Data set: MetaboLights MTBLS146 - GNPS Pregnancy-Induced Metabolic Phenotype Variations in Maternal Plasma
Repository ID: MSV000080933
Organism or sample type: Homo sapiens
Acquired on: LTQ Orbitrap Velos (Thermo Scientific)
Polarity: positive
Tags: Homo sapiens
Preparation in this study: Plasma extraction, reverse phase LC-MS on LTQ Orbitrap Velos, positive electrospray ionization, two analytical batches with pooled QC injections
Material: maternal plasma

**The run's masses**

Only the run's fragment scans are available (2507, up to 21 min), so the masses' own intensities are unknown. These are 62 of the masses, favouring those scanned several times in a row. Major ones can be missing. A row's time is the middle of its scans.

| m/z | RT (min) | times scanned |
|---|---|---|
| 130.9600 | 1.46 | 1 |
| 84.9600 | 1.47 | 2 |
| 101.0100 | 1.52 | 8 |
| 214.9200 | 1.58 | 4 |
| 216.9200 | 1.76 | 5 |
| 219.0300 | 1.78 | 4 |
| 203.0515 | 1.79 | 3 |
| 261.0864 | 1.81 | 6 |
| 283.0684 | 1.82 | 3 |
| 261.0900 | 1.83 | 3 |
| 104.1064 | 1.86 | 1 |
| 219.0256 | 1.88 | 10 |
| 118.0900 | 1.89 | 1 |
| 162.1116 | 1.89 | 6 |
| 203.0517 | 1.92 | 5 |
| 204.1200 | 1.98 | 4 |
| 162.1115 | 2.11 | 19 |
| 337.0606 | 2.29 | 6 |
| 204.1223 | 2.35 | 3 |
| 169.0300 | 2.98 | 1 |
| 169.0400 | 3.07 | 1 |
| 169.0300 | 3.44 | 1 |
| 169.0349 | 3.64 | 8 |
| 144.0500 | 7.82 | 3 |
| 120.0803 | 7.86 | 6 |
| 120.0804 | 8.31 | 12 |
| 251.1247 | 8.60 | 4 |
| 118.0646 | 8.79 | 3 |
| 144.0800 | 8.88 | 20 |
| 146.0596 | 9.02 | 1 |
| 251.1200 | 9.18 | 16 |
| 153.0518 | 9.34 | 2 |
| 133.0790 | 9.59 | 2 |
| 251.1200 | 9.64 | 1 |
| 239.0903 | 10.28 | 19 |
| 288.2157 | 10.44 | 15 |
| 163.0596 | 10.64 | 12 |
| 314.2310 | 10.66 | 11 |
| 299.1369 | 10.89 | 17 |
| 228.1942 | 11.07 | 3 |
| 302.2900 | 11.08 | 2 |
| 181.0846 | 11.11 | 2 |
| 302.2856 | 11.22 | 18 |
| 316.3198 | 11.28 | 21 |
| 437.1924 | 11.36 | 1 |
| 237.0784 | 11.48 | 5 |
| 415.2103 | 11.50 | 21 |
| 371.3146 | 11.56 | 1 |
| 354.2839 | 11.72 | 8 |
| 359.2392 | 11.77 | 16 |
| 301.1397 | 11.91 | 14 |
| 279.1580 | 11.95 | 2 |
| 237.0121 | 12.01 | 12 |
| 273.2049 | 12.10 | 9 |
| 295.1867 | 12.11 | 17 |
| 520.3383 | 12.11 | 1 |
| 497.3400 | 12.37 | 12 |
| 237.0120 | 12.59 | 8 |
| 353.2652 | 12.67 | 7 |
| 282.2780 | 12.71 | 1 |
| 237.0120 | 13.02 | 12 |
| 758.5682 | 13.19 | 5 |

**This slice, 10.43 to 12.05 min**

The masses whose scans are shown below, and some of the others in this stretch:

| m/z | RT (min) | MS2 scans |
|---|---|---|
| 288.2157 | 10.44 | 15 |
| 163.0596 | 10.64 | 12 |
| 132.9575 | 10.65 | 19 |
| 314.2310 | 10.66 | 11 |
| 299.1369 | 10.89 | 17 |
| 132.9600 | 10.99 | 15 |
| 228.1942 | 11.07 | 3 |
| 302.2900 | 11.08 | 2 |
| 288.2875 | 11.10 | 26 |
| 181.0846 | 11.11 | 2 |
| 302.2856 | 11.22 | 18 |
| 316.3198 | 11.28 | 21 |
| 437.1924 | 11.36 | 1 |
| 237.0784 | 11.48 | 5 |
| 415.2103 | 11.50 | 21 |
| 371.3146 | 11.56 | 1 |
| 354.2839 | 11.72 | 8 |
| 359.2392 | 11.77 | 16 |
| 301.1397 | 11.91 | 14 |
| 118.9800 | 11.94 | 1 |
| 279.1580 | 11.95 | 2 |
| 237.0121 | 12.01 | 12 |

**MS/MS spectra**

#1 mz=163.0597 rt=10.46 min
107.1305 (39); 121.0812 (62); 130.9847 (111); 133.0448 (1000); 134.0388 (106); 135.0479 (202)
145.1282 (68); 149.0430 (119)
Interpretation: Tentative composition C6H11O5+. A better scan would help confirm this. Some main peaks are unassigned, so the spectrum may be mixed.

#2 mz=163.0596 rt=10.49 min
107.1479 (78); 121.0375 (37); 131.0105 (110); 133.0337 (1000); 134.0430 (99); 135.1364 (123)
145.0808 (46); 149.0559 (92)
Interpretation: Tentative composition C6H11O5+. A better scan would help confirm this. Some main peaks are unassigned, so the spectrum may be mixed.

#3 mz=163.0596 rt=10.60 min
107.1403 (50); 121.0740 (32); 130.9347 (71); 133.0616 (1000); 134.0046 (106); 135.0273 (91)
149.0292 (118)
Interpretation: Tentative composition C6H11O5+. A better scan would help confirm this. Some main peaks are unassigned, so the spectrum may be mixed.

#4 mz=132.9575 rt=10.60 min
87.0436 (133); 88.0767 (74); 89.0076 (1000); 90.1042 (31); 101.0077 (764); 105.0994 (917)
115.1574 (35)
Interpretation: Reads as inorganic or metal-containing ion. A better scan would help confirm this.

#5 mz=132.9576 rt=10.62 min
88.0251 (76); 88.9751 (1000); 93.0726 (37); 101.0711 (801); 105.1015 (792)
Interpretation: Reads as inorganic or metal-containing ion. A better scan would help confirm this.

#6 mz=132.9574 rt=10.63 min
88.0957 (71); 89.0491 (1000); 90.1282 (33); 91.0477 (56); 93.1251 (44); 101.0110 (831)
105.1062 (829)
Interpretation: Reads as inorganic or metal-containing ion. A better scan would help confirm this.

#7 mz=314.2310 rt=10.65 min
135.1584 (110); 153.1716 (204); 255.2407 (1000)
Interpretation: Tentative composition C17H32NO4+. A better scan would help confirm this. Some main peaks are unassigned, so the spectrum may be mixed.

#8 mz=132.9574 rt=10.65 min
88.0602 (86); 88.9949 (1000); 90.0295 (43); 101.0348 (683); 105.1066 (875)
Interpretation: Reads as inorganic or metal-containing ion. A better scan would help confirm this.

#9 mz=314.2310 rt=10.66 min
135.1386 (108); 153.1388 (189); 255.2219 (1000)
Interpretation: Tentative composition C17H32NO4+. A better scan would help confirm this. Some main peaks are unassigned, so the spectrum may be mixed.

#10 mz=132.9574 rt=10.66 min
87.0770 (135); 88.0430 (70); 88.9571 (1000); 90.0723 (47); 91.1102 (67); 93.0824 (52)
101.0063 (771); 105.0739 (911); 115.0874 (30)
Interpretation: Reads as inorganic or metal-containing ion. A better scan would help confirm this.

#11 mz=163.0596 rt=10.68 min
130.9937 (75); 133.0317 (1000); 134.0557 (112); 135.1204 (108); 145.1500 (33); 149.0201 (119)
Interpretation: Tentative composition C6H11O5+. A better scan would help confirm this. Some main peaks are unassigned, so the spectrum may be mixed.

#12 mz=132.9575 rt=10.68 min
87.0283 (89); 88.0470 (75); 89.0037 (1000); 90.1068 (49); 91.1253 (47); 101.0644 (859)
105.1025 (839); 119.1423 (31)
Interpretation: Reads as inorganic or metal-containing ion. A better scan would help confirm this.

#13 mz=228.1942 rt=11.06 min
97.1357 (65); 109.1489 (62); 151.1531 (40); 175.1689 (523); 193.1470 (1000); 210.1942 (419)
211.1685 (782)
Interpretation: Ion formula C13H26NO2+; adduct and structure open. A better scan would help confirm this.

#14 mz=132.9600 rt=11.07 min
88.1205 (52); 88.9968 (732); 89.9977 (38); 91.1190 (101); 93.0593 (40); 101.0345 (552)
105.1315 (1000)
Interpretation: Reads as inorganic or metal-containing ion. A better scan would help confirm this.

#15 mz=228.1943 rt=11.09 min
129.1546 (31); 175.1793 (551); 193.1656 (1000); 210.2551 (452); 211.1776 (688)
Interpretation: Ion formula C13H26NO2+; adduct and structure open. A better scan would help confirm this. Some main peaks are unassigned, so the spectrum may be mixed.

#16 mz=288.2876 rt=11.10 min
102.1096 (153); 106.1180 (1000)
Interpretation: Tentative composition C17H38NO2+. A better scan would help confirm this. Some main peaks are unassigned, so the spectrum may be mixed.

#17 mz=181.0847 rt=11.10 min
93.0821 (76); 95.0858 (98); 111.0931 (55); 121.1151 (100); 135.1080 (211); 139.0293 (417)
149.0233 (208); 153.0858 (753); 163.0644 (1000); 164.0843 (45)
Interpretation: Tentative composition C10H13O3+. A better scan would help confirm this. Some main peaks are unassigned, so the spectrum may be mixed.

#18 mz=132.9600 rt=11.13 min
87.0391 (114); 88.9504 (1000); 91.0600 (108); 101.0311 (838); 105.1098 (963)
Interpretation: Reads as inorganic or metal-containing ion. A better scan would help confirm this.

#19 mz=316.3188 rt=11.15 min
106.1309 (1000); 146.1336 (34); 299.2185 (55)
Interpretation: Tentative composition C19H42NO2+. A better scan would help confirm this. Some main peaks are unassigned, so the spectrum may be mixed.

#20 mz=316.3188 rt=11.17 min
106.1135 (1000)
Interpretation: Tentative composition C19H42NO2+. A better scan would help confirm this. Some main peaks are unassigned, so the spectrum may be mixed.

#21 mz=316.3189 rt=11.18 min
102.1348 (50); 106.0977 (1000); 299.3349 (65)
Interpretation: Tentative composition C19H42NO2+. A better scan would help confirm this. Some main peaks are unassigned, so the spectrum may be mixed.

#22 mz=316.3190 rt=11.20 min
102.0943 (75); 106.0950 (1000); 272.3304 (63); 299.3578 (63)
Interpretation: Tentative composition C19H42NO2+. A better scan would help confirm this. Some main peaks are unassigned, so the spectrum may be mixed.

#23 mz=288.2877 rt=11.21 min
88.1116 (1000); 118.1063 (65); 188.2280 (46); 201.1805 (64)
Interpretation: Tentative composition C17H38NO2+.
Annotated peaks: 88.1116 C5H14N+

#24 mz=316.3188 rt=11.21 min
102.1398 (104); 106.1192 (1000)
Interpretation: Tentative composition C19H42NO2+. A better scan would help confirm this. Some main peaks are unassigned, so the spectrum may be mixed.

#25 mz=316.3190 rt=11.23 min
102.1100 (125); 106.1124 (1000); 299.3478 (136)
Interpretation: Tentative composition C19H42NO2+. A better scan would help confirm this. Some main peaks are unassigned, so the spectrum may be mixed.

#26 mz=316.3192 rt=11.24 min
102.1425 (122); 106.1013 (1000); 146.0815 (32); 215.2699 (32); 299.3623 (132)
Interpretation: Tentative composition C19H42NO2+. A better scan would help confirm this. Some main peaks are unassigned, so the spectrum may be mixed.

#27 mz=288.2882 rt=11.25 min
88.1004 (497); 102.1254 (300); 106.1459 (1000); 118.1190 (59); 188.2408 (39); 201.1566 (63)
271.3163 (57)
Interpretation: Tentative composition C17H38NO2+. A better scan would help confirm this. Some main peaks are unassigned, so the spectrum may be mixed.

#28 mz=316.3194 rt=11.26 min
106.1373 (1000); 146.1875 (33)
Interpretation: Tentative composition C19H42NO2+. A better scan would help confirm this. Some main peaks are unassigned, so the spectrum may be mixed.

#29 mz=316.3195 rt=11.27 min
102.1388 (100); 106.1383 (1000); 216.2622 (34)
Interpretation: Tentative composition C19H42NO2+. A better scan would help confirm this. Some main peaks are unassigned, so the spectrum may be mixed.

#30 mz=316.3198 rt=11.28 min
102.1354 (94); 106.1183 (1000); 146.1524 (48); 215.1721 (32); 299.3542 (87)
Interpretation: Tentative composition C19H42NO2+. A better scan would help confirm this. Some main peaks are unassigned, so the spectrum may be mixed.

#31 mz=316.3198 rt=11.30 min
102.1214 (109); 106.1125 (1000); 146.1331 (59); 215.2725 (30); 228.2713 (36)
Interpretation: Tentative composition C19H42NO2+. A better scan would help confirm this. Some main peaks are unassigned, so the spectrum may be mixed.

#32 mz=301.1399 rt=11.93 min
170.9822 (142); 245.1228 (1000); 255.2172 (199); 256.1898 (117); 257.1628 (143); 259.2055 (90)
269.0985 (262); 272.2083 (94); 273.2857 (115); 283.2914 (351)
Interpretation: Tentative composition C16H22NaO4+. This ion alone may not settle the call. Some main peaks are unassigned, so the spectrum may be mixed.

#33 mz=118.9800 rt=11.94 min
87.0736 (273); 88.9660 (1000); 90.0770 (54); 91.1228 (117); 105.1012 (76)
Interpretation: Reads as inorganic or metal-containing ion. A better scan would help confirm this.

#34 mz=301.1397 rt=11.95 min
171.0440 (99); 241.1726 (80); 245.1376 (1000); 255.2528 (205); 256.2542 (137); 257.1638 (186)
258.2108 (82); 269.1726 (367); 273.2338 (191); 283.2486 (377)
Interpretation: Ion formula C16H22NaO4+; adduct and structure open. This ion alone may not settle the call. Some main peaks are unassigned, so the spectrum may be mixed.

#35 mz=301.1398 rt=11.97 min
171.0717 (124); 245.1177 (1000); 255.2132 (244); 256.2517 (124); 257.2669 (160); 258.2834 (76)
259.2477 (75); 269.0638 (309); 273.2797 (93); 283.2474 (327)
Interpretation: Ion formula C16H22NaO4+; adduct and structure open. This ion alone may not settle the call. Some main peaks are unassigned, so the spectrum may be mixed.

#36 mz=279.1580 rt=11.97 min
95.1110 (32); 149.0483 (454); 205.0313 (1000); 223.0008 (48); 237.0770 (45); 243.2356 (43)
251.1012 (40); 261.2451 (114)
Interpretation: Tentative composition C16H23O4+. A better scan would help confirm this. Some main peaks are unassigned, so the spectrum may be mixed.

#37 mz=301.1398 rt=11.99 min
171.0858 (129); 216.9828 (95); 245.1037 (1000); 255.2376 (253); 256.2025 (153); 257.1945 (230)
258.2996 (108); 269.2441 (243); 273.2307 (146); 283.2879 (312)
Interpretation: Tentative composition C16H22NaO4+. This ion alone may not settle the call. Some main peaks are unassigned, so the spectrum may be mixed.

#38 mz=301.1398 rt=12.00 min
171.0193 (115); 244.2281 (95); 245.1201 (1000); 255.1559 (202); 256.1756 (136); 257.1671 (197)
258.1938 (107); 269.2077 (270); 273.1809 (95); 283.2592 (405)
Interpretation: Tentative composition C16H22NaO4+. This ion alone may not settle the call. Some main peaks are unassigned, so the spectrum may be mixed.

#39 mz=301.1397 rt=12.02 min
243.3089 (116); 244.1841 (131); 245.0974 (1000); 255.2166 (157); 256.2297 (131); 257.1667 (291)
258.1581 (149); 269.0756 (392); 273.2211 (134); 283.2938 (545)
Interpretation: Tentative composition C16H22NaO4+. This ion alone may not settle the call. Some main peaks are unassigned, so the spectrum may be mixed.

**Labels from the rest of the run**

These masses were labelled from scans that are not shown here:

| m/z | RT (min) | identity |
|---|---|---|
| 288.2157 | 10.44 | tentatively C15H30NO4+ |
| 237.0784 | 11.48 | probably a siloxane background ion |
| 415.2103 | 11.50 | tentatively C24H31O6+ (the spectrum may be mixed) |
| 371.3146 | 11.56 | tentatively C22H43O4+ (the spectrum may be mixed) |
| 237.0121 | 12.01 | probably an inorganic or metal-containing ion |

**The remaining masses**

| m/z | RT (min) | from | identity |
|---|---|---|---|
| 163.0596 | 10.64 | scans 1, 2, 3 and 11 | tentatively C6H11O5+ (the spectrum may be mixed) |
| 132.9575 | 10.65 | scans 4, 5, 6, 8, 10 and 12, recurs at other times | probably an inorganic or metal-containing ion (perhaps background, or a peak's tail) |
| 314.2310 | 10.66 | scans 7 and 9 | tentatively C17H32NO4+ (the spectrum may be mixed) |
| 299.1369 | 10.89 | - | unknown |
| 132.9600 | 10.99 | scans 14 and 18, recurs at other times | probably an inorganic or metal-containing ion (perhaps background, or a peak's tail) |
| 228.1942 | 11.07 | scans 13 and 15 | probably C13H26NO2+ |
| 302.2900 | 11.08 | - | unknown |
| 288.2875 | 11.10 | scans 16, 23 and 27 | tentatively C17H38NO2+ (the spectrum may be mixed) |
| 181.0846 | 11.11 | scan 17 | tentatively C10H13O3+ (the spectrum may be mixed) |
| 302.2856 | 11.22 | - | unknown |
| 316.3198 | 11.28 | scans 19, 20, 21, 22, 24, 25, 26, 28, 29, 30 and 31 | tentatively C19H42NO2+ (the spectrum may be mixed) |
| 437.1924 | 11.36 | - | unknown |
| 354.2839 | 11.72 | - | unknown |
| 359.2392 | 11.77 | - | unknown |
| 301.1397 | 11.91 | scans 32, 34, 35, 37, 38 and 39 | tentatively C16H22NaO4+ (the spectrum may be mixed) |
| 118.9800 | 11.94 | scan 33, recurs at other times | probably an inorganic or metal-containing ion (perhaps background, or a peak's tail) |
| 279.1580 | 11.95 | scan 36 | tentatively C16H23O4+ (the spectrum may be mixed) |